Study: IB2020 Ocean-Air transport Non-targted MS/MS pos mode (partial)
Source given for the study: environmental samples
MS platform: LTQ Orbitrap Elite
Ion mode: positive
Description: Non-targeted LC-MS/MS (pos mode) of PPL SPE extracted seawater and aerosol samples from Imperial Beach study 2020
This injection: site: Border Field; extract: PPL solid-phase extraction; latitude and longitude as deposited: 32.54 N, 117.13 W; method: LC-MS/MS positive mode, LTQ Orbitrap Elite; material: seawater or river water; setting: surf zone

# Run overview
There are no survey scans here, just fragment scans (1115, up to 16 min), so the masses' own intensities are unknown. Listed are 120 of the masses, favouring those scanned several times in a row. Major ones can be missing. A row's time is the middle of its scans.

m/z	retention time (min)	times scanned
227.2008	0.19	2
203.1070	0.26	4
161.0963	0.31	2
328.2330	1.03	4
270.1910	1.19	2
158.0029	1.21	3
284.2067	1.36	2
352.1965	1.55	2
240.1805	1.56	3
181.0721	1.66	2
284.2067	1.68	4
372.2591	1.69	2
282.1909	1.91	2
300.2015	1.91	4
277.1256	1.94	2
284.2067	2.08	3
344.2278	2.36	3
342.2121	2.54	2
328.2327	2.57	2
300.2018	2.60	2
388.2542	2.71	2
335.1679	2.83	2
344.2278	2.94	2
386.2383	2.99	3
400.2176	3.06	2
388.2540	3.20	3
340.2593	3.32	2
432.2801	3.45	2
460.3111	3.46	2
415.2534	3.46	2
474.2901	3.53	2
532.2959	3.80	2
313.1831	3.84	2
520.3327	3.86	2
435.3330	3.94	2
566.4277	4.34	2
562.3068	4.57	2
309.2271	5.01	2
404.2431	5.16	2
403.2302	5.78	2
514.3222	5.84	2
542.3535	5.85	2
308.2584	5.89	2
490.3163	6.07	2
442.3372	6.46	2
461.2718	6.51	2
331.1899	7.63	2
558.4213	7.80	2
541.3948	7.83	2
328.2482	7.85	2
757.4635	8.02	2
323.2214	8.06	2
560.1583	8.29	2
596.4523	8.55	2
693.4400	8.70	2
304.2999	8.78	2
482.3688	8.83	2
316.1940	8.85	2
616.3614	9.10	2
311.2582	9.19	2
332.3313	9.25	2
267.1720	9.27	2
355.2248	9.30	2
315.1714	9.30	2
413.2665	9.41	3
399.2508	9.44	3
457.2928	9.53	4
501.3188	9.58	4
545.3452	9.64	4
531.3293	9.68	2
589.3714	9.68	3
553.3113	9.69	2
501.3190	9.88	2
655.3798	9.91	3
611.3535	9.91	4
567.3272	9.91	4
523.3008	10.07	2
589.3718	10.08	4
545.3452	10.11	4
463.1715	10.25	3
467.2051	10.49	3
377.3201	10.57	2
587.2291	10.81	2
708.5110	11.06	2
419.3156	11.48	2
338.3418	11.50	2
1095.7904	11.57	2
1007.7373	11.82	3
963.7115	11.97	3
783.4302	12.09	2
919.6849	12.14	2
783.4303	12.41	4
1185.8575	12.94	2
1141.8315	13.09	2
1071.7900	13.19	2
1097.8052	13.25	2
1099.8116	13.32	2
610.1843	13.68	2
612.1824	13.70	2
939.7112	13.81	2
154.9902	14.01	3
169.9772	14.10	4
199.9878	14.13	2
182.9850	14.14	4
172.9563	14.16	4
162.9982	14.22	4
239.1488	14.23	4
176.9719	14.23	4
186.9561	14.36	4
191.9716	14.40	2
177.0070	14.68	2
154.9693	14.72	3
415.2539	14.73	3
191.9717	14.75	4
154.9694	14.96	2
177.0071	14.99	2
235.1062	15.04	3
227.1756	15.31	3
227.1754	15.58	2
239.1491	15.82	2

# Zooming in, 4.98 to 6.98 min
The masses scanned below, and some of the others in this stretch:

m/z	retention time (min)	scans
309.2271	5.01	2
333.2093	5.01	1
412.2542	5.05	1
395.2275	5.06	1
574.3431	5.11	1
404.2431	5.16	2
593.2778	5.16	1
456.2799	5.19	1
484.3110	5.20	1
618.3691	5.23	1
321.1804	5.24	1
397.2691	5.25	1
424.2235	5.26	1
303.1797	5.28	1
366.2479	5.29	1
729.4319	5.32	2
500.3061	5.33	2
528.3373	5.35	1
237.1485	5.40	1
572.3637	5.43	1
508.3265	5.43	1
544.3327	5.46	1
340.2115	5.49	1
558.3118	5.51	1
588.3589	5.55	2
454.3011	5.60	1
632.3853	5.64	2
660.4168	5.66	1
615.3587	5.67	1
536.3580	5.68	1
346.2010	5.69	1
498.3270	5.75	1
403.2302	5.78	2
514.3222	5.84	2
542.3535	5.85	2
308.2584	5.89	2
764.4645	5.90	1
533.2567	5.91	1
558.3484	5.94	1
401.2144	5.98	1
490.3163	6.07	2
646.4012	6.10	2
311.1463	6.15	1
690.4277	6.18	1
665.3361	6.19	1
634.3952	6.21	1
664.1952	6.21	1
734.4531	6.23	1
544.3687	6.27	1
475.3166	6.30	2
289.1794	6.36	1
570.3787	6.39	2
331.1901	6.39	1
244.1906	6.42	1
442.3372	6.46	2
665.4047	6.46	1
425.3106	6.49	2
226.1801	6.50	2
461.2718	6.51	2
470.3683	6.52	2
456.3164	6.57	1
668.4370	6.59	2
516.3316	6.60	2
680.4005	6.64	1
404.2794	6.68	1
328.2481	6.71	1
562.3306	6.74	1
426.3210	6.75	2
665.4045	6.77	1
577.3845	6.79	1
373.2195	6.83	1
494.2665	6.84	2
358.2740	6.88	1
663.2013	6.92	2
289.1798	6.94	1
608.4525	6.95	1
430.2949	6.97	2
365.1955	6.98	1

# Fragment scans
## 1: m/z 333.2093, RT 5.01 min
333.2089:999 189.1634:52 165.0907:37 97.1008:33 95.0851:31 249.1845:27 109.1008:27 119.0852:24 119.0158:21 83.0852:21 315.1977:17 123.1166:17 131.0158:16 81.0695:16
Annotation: C17H33O4S+ fits the precursor's mass; [M+H]+ of C17H32O4S. Structure not assigned.
Annotated peaks:
- 81.0695 C6H9+
- 83.0852 C6H11+
- 95.0851 C7H11+
- 97.1008 C7H13+
- 109.1008 C8H13+
- 119.0158 C4H7O2S+
- 119.0852 C9H11+
- 123.1166 C9H15+
- 131.0158 C5H7O2S+
- 165.0907 C10H13O2+
- 189.1634 C14H21+
- 249.1845 C16H25O2+
- 315.1977 C17H31O3S+ (H2O lost)
- 333.2089 precursor

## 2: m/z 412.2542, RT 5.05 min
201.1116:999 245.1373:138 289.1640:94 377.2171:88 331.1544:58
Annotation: C18H38NO9+; most likely C18H34O9 as [M+NH4]+. No structure assigned. Estimated probability 0.91.
Annotated peaks:
- 201.1116 C10H17O4+
Ranked candidates for C18H34O9 [M+NH4]+:
- O=C(O)CCCCCCC(=O)OCCOCCOCCOCCOCCO (in silico), p=20%
- not listed, p=80%

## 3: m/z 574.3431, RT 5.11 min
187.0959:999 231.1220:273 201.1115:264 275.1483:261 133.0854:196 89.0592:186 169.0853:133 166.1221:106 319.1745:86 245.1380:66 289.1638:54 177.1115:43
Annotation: C25H52NO13+; most likely C25H48O13 as [M+NH4]+. No structure assigned. Estimated probability 0.96.
Annotated peaks:
- 89.0592 C4H9O2+
- 133.0854 C6H13O3+
- 166.1221 C10H16NO+
- 169.0853 C9H13O3+
- 177.1115 C8H17O4+
- 187.0959 C9H15O4+
- 201.1115 C10H17O4+
- 231.1220 C11H19O5+
- 245.1380 C12H21O5+
- 275.1483 C13H23O6+
- 289.1638 C14H25O6+
Ranked candidates for C25H48O13 [M+NH4]+:
- O=C(CCCCCC(=O)OCCOCCOCCOCCOCCO)OCCOCCOCCOCCO (in silico), p=12%
- O=C(O)CCCCCC(=O)OCCOCCOCCOCCOCCOCCOCCOCCOCCO (in silico), p=5%
- not listed, p=83%

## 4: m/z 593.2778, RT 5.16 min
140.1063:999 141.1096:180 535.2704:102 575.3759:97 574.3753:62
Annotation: Low-mass fragments fit 140.1063 C8H14NO+. No confident formula. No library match.

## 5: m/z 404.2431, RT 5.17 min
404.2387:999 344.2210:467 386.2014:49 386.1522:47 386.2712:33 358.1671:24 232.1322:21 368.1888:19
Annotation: Losses from the precursor: C2H4O2 to 344.2210. Candidate ion formulas, none certain: C23H34NO5+ 0.68. The first would be C23H33NO5 as [M+H]+. Assuming C23H34NO5+: fragments: 344.2210 C21H30NO3+, 232.1322 C14H18NO2+. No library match.

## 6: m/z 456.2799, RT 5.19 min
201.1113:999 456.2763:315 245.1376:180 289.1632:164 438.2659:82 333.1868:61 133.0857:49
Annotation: C20H42NO10+; most likely C20H38O10 as [M+NH4]+. No structure assigned. Estimated probability 0.97.
Annotated peaks:
- 133.0857 C6H13O3+
- 201.1113 C10H17O4+
- 245.1376 C12H21O5+
- 456.2763 precursor
Ranked candidates for C20H38O10 [M+NH4]+:
- O=C(O)CCCCCCC(=O)OCCOCCOCCOCCOCCOCCO (in silico), p=18%
- not listed, p=82%

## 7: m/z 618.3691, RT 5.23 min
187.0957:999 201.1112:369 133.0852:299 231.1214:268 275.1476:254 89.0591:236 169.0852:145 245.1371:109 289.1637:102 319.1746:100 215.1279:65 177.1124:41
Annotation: C27H56NO14+; most likely C27H52O14 as [M+NH4]+. No structure assigned. Estimated probability 0.92.
Annotated peaks:
- 89.0591 C4H9O2+
- 133.0852 C6H13O3+
- 169.0852 C9H13O3+
- 187.0957 C9H15O4+
- 201.1112 C10H17O4+
- 215.1279 C11H19O4+
- 231.1214 C11H19O5+
- 245.1371 C12H21O5+
- 275.1476 C13H23O6+
- 289.1637 C14H25O6+
- 319.1746 C15H27O7+

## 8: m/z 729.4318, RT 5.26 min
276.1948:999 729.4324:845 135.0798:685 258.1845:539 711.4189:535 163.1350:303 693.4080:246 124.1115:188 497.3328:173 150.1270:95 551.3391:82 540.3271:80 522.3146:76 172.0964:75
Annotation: Tentative composition C40H61N2O10+. This scan alone may not settle the call. Estimated probability 0.72.
Annotated peaks:
- 124.1115 C8H14N+
- 135.0798 C9H11O+
- 150.1270 C10H16N+
- 163.1350 C11H17N+•
- 172.0964 C8H14NO3+
- 258.1845 C17H24NO+
- 276.1948 C17H26NO2+
- 497.3328 C27H47NO7+•
- 693.4080 C40H57N2O8+ (2 H2O lost)
- 711.4189 C40H59N2O9+ (H2O lost)
- 729.4324 precursor

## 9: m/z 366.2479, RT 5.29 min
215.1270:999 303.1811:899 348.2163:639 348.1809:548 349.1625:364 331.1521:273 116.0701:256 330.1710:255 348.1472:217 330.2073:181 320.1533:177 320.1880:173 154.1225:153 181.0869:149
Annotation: Low-mass fragments fit 116.0701 C5H10NO2+. No confident formula. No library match.

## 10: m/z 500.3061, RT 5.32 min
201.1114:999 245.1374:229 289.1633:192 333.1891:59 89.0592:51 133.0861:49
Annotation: C22H46NO11+; most likely C22H42O11 as [M+NH4]+. No structure assigned. Estimated probability 0.88.
Annotated peaks:
- 89.0592 C4H9O2+
- 133.0861 C6H13O3+
- 201.1114 C10H17O4+
- 245.1374 C12H21O5+

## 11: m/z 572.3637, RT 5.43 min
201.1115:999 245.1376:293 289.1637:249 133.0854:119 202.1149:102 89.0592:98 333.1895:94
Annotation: C26H54NO12+; most likely C26H50O12 as [M+NH4]+. No structure assigned. Estimated probability 0.92.
Annotated peaks:
- 89.0592 C4H9O2+
- 133.0854 C6H13O3+
- 201.1115 C10H17O4+
- 245.1376 C12H21O5+
- 289.1637 C14H25O6+

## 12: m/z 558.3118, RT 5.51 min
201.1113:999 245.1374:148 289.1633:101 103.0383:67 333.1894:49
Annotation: C24H48NO13+; most likely C24H44O13 as [M+NH4]+. No structure assigned. Estimated probability 0.91.
Annotated peaks:
- 103.0383 C4H7O3+
- 201.1113 C10H17O4+
- 245.1374 C12H21O5+
- 289.1633 C14H25O6+
- 333.1894 C16H29O7+
Ranked candidates for C24H44O13 [M+NH4]+:
- O=C(O)CCCCCCC(=O)OCCOCCOCCOCCOCCOCCOCCOCC(=O)O (in silico), p=14%
- not listed, p=86%

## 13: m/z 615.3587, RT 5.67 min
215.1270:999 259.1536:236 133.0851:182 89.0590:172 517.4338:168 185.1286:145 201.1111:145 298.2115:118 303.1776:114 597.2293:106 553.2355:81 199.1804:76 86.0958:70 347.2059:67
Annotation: Composition C28H55O14+; not identified further. This ion alone may not settle the call. Estimated probability 0.96.
Annotated peaks:
- 89.0590 C4H9O2+
- 133.0851 C6H13O3+
- 201.1111 C10H17O4+
- 215.1270 C11H19O4+
- 259.1536 C13H23O5+
- 347.2059 C17H31O7+

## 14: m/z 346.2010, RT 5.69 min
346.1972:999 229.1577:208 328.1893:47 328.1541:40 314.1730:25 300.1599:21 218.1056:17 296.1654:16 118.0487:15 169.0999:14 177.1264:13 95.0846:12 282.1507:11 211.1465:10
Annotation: Losses from the precursor: H2O to 328.1893, CH4O to 314.1730. Candidate ion formulas, none certain: C20H28NO4+ 0.95. The first would be C20H27NO4 as [M+H]+. Assuming C20H28NO4+: fragment formulas: 328.1893 C20H26NO3+, 314.1730 C19H24NO3+, 229.1577 C16H21O+, 211.1465 C16H19+, 177.1264 C12H17O+, 169.0999 C13H13+, 118.0487 C4H8NO3+, 95.0846 C7H11+. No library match.

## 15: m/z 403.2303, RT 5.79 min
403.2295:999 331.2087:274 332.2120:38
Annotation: Tentative composition C18H36NaO8+. Estimated probability 0.62.
Annotated peaks:
- 331.2087 C15H32NaO6+ (C3H4O2 lost)
- 403.2295 precursor

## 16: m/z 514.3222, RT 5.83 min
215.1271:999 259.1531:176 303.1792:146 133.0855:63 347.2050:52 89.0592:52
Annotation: C23H48NO11+; most likely C23H44O11 as [M+NH4]+. No structure assigned. Estimated probability 0.88.
Annotated peaks:
- 89.0592 C4H9O2+
- 133.0855 C6H13O3+
- 215.1271 C11H19O4+
- 259.1531 C13H23O5+
Ranked candidates for C23H44O11 [M+NH4]+:
- O=C(O)CCCCCCCC(=O)OCCOCCOCCOCCOCCOCCOCCO (in silico), p=15%
- O=C(CCCCCCCC(=O)OCCOCCOCCOCCO)OCCOCCOCCO (in silico), p=7%
- not listed, p=78%

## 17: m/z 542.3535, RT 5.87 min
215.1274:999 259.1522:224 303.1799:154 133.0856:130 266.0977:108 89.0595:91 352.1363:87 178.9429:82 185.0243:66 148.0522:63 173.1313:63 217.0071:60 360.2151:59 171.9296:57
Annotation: C25H52NO11+; most likely C25H48O11 as [M+NH4]+. No structure assigned. Estimated probability 0.88.
Annotated peaks:
- 89.0595 C4H9O2+
- 133.0856 C6H13O3+
- 173.1313 C13H17+
- 215.1274 C11H19O4+
- 259.1522 C13H23O5+

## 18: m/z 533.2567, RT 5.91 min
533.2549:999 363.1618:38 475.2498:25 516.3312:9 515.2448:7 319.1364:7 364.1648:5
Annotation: C23H42NaO12+; most likely C23H42O12 as [M+Na]+. No structure assigned. Estimated probability 0.93. Class: Carboxylic acids and derivatives.
Annotated peaks:
- 363.1618 C14H28NaO9+ (C9H14O3 lost)
- 475.2498 C21H40NaO10+ (C2H2O2 lost)
- 515.2448 C23H40NaO11+ (H2O lost)
- 533.2549 precursor

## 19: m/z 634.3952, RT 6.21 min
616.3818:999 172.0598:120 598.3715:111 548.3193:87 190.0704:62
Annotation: C35H56NO9+; most likely C35H55NO9 as [M+H]+. No structure assigned. Estimated probability 0.83.
Annotated peaks:
- 172.0598 C7H10NO4+
- 190.0704 C7H12NO5+
- 548.3193 C30H46NO8+ (C5H10O lost)
- 598.3715 C35H52NO7+ (2 H2O lost)
- 616.3818 C35H54NO8+ (H2O lost)

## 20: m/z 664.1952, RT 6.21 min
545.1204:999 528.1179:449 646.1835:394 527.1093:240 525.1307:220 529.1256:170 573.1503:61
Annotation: C27H33F3N3O13+ fits the precursor's mass; [M+H]+ of C27H32F3N3O13. Structure not assigned.
Annotated peaks:
- 646.1835 C27H31F3N3O12+ (H2O lost)

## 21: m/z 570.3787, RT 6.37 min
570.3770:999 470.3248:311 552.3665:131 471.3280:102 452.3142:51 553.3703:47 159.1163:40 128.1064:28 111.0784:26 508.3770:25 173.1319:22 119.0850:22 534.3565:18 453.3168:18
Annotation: Composition C34H52NO6+; not identified further. Estimated probability 0.93.
Annotated peaks:
- 119.0850 C9H11+
- 128.1064 C7H14NO+
- 159.1163 C12H15+
- 173.1319 C13H17+
- 452.3142 C29H42NO3+ (C5H10O3 lost)
- 470.3248 C29H44NO4+ (C5H8O2 lost)
- 508.3770 C33H50NO3+ (CH2O3 lost)
- 534.3565 C34H48NO4+ (2 H2O lost)
- 552.3665 C34H50NO5+ (H2O lost)
- 570.3770 precursor

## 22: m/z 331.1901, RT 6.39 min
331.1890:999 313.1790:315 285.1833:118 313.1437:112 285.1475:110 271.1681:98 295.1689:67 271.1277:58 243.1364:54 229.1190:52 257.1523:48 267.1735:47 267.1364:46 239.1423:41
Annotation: Tentative composition C20H27O4+. Estimated probability 0.79.
Annotated peaks:
- 239.1423 C17H19O+ (C3H8O3 lost)
- 243.1364 C16H19O2+ (C4H8O2 lost)
- 257.1523 C17H21O2+ (C3H6O2 lost)
- 267.1364 C18H19O2+
- 267.1735 C19H23O+ (CH2O2 + H2O lost)
- 271.1681 C18H23O2+ (C2H4O2 lost)
- 285.1475 C18H21O3+ (C2H6O lost)
- 285.1833 C19H25O2+ (CH2O2 lost)
- 295.1689 C20H23O2+ (2 H2O lost)
- 313.1790 C20H25O3+ (H2O lost)
- 331.1890 precursor

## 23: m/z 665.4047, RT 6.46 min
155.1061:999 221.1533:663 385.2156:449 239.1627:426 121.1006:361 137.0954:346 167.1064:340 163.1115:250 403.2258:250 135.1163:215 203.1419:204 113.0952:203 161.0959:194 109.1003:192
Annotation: Tentative composition C40H57O8+. Estimated probability 0.64.
Annotated peaks:
- 109.1003 C8H13+
- 113.0952 C7H13O+
- 121.1006 C9H13+
- 135.1163 C10H15+
- 137.0954 C9H13O+
- 155.1061 C9H15O2+
- 161.0959 C11H13O+
- 163.1115 C11H15O+
- 167.1064 C10H15O2+
- 203.1419 C14H19O+
- 221.1533 C14H21O2+
- 239.1627 C14H23O3+
- 385.2156 C27H29O2+
- 403.2258 C27H31O3+

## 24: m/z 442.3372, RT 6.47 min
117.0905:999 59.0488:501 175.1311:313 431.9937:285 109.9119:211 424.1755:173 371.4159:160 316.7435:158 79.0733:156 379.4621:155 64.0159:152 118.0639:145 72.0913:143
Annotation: Tentatively PPG (7), CC(O)COC(C)COC(C)COC(C)COC(C)COC(C)COC(C)CO (C21H44O8, [M+NH4]+). Estimated probability 0.52. Class: Organooxygen compounds.
Annotated peaks:
- 59.0488 C3H7O+
- 117.0905 C6H13O2+
Ranked candidates for C21H44O8 [M+NH4]+:
- PPG (7), CC(O)COC(C)COC(C)COC(C)COC(C)COC(C)COC(C)CO, p=52%
- not listed, p=48%

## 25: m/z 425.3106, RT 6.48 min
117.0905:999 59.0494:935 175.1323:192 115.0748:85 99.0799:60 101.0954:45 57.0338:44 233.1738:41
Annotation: Comes out with scan 24, and the two masses fit one molecule, C21H44O8, as [M+NH4]+ there and [M+H]+ here. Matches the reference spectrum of PPG (7). Formula C21H44O8, ion [M+H]+, structure CC(O)COC(C)COC(C)COC(C)COC(C)COC(C)COC(C)CO.
Annotated peaks:
- 57.0338 C3H5O+
- 59.0494 C3H7O+
- 99.0799 C6H11O+
- 101.0954 C6H13O+
- 117.0905 C6H13O2+
- 175.1323 C9H19O3+
- 233.1738 C12H25O4+ (C9H20O4 lost)

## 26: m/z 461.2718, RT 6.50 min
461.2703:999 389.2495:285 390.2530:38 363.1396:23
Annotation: C21H42NaO9+; most likely C21H42O9 as [M+Na]+. No structure assigned. This scan alone may not settle the call. Estimated probability 0.92.
Annotated peaks:
- 389.2495 C18H38NaO7+ (C3H4O2 lost)
- 461.2703 precursor
Ranked candidates for C21H42O9 [M+Na]+:
- CCCCCCOCCOCCOCCOCCOCCOCCOCCC(=O)O, p=42%
- CC(O)COC(C)COC(C)COC(C)COC(C)COC(C)COCCC(=O)O, p=6%
- not listed, p=52%

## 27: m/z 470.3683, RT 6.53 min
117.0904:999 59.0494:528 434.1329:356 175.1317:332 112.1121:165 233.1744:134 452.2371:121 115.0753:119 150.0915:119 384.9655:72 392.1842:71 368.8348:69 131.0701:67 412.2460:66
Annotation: C23H52NO8+; most likely C23H48O8 as [M+NH4]+. No structure assigned. Estimated probability 0.91. Class: Organooxygen compounds. This scan alone may not settle the call.
Annotated peaks:
- 59.0494 C3H7O+
- 115.0753 C6H11O2+
- 117.0904 C6H13O2+
- 131.0701 C6H11O3+
- 150.0915 C9H12NO+
- 175.1317 C9H19O3+
- 233.1744 C12H25O4+
Ranked candidates for C23H48O8 [M+NH4]+:
- CCOCC(C)OCC(C)OCC(C)OCC(C)OCC(C)OCC(C)OCC(C)O, p=17%
- CCOC(C)COC(C)COC(C)COC(C)COC(C)COC(C)COC(C)CO, p=16%
- not listed, p=67%

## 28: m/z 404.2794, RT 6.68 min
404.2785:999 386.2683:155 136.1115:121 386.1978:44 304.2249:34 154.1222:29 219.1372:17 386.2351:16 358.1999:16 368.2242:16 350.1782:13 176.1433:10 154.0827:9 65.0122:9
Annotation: Composition C24H38NO4+; not identified further. Estimated probability 0.99.
Annotated peaks:
- 136.1115 C9H14N+
- 154.1222 C9H16NO+
- 176.1433 C12H18N+
- 219.1372 C14H19O2+ (C10H19NO2 lost)
- 304.2249 C19H30NO2+ (C5H8O2 lost)
- 386.2683 C24H36NO3+ (H2O lost)
- 404.2785 precursor

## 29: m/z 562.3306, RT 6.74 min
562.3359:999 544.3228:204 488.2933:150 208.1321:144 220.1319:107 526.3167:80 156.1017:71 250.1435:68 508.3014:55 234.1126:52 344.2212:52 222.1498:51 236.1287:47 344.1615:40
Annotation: Low-mass fragments fit 156.1017 C8H14NO2+. No confident formula. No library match.

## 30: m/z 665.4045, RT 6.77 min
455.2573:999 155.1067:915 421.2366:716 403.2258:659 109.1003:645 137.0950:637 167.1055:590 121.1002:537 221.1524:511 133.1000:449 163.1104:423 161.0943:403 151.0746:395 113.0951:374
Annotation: Low-mass fragments fit 151.0746 C9H11O2+, 121.1002 C9H13+, 109.1003 C8H13+. No confident formula. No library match.

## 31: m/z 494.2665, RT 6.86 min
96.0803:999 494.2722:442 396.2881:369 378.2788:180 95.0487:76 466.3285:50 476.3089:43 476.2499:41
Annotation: Losses from the precursor: H3PO4 to 396.2881. Low-mass fragments fit 96.0803 C6H10N+, 95.0487 C6H7O+. No confident formula. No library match.

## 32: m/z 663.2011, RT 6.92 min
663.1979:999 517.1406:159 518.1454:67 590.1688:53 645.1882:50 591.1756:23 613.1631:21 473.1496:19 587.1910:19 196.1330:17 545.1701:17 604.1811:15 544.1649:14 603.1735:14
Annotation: Formula C28H33F3N2O13 ([M+H]+), rings plus double bonds: 12. No structure assigned.
Annotated peaks:
- 517.1406 C22H24F3N2O9+ (C6H10O4 lost)
- 545.1701 C27H27F2N2O8+
- 604.1811 C26H32F2NO13+ (C2H2FN lost)
- 613.1631 C27H28F3N2O11+
- 645.1882 C28H32F3N2O12+ (H2O lost)
- 663.1979 precursor

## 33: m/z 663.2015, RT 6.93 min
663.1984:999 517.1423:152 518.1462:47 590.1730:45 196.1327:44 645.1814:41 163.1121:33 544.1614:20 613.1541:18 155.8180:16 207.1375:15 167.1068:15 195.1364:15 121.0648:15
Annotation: Losses from the precursor: C6H10O4 to 517.1423. No confident formula. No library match.

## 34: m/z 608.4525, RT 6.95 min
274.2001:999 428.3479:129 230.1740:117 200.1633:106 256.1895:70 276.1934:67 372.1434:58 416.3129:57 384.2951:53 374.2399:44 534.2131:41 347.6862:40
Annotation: Composition C35H62NO7+; not identified further. This scan alone may not settle the call. Estimated probability 0.94.
Annotated peaks:
- 200.1633 C11H22NO2+
- 230.1740 C12H24NO3+
- 256.1895 C14H26NO3+
- 274.2001 C14H28NO4+

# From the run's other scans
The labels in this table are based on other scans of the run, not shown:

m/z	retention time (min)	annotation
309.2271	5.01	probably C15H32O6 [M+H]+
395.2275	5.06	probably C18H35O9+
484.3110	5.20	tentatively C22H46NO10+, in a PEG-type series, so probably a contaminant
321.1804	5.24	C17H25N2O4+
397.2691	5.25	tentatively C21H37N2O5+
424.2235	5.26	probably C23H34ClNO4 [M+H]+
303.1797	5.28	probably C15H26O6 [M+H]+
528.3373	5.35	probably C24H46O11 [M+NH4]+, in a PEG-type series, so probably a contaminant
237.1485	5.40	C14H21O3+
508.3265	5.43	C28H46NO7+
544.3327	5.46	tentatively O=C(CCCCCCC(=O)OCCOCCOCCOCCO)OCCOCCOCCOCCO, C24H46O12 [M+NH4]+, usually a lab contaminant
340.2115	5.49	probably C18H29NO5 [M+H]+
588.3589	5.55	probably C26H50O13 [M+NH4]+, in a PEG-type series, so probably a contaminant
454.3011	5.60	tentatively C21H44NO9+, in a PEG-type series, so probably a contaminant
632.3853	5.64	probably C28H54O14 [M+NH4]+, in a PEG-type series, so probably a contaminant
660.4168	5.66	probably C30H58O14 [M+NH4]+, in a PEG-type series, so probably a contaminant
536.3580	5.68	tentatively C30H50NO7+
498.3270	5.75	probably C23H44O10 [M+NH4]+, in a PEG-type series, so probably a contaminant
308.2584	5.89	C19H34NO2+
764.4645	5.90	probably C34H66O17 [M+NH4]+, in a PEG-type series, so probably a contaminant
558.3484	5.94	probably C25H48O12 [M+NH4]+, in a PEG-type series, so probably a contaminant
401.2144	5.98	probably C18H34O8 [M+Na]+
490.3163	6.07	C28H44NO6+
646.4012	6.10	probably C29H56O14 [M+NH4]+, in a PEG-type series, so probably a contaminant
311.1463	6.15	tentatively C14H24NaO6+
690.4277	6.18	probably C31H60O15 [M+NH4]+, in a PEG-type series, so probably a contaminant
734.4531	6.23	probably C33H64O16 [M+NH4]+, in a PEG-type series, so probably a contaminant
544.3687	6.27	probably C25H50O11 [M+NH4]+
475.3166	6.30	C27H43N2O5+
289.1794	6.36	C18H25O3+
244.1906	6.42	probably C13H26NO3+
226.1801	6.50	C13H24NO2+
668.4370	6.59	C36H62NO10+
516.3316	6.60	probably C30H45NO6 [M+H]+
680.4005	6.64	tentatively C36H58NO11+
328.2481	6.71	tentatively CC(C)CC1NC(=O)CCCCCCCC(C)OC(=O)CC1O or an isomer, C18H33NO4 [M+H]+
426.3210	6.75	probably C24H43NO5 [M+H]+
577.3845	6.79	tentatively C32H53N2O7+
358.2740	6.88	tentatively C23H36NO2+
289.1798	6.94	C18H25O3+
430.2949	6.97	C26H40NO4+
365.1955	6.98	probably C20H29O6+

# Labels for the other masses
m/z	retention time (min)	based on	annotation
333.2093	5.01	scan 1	probably C17H32O4S [M+H]+
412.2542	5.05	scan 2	probably C18H34O9 [M+NH4]+, in a PEG-type series, so probably a contaminant
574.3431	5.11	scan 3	probably C25H48O13 [M+NH4]+
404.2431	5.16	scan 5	unknown
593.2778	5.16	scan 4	unknown
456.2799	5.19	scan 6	probably C20H38O10 [M+NH4]+, in a PEG-type series, so probably a contaminant
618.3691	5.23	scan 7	probably C27H52O14 [M+NH4]+
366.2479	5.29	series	probably an ethoxylated polymer, one of a series with steps of C2H4O
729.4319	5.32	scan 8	tentatively C40H61N2O10+
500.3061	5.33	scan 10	probably C22H42O11 [M+NH4]+, in a PEG-type series, so probably a contaminant
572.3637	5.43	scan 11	probably C26H50O12 [M+NH4]+, in a PEG-type series, so probably a contaminant
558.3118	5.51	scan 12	probably C24H44O13 [M+NH4]+
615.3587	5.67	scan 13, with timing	probably [M+H]+ of the molecule that gives 632.3853 (C28H54O14), in a PEG-type series, so probably a contaminant
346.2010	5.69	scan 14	unknown
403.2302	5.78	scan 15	tentatively C18H36NaO8+
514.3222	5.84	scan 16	probably C23H44O11 [M+NH4]+, in a PEG-type series, so probably a contaminant
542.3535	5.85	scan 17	probably C25H48O11 [M+NH4]+, in a PEG-type series, so probably a contaminant
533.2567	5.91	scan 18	probably C23H42O12 [M+Na]+
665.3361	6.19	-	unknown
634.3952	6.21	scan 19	probably C35H55NO9 [M+H]+
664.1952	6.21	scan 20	probably C27H32F3N3O13 [M+H]+
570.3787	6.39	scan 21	C34H52NO6+
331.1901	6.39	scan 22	tentatively C20H27O4+
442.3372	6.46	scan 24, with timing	probably [M+NH4]+ of the molecule that gives 425.3106 (putatively PPG (7)), usually a lab contaminant
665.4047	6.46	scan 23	tentatively C40H57O8+
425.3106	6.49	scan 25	putatively PPG (7), C21H44O8 [M+H]+, usually a lab contaminant
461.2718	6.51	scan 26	probably C21H42O9 [M+Na]+
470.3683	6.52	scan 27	probably C23H48O8 [M+NH4]+
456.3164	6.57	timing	probably [M+NH4]+ of the molecule that gives 461.2718 (C21H42O9)
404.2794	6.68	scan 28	C24H38NO4+
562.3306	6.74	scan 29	unknown
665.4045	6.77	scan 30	unknown
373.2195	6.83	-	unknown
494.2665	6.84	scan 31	unknown
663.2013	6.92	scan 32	probably C28H33F3N2O13 [M+H]+
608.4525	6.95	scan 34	probably C35H62NO7+

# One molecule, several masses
- At 5.64 min, 2 masses probably come from one molecule, C28H54O14, in a PEG-type series, so probably a contaminant: 632.3853 [M+NH4]+ and 615.3587 [M+H]+.
- At 6.49 min, 2 masses probably come from one molecule, putatively PPG (7) (C21H44O8), usually a lab contaminant: 425.3106 [M+H]+ and 442.3372 [M+NH4]+.
- At 6.51 min, 2 masses probably come from one molecule, C21H42O9: 461.2718 [M+Na]+ and 456.3164 [M+NH4]+.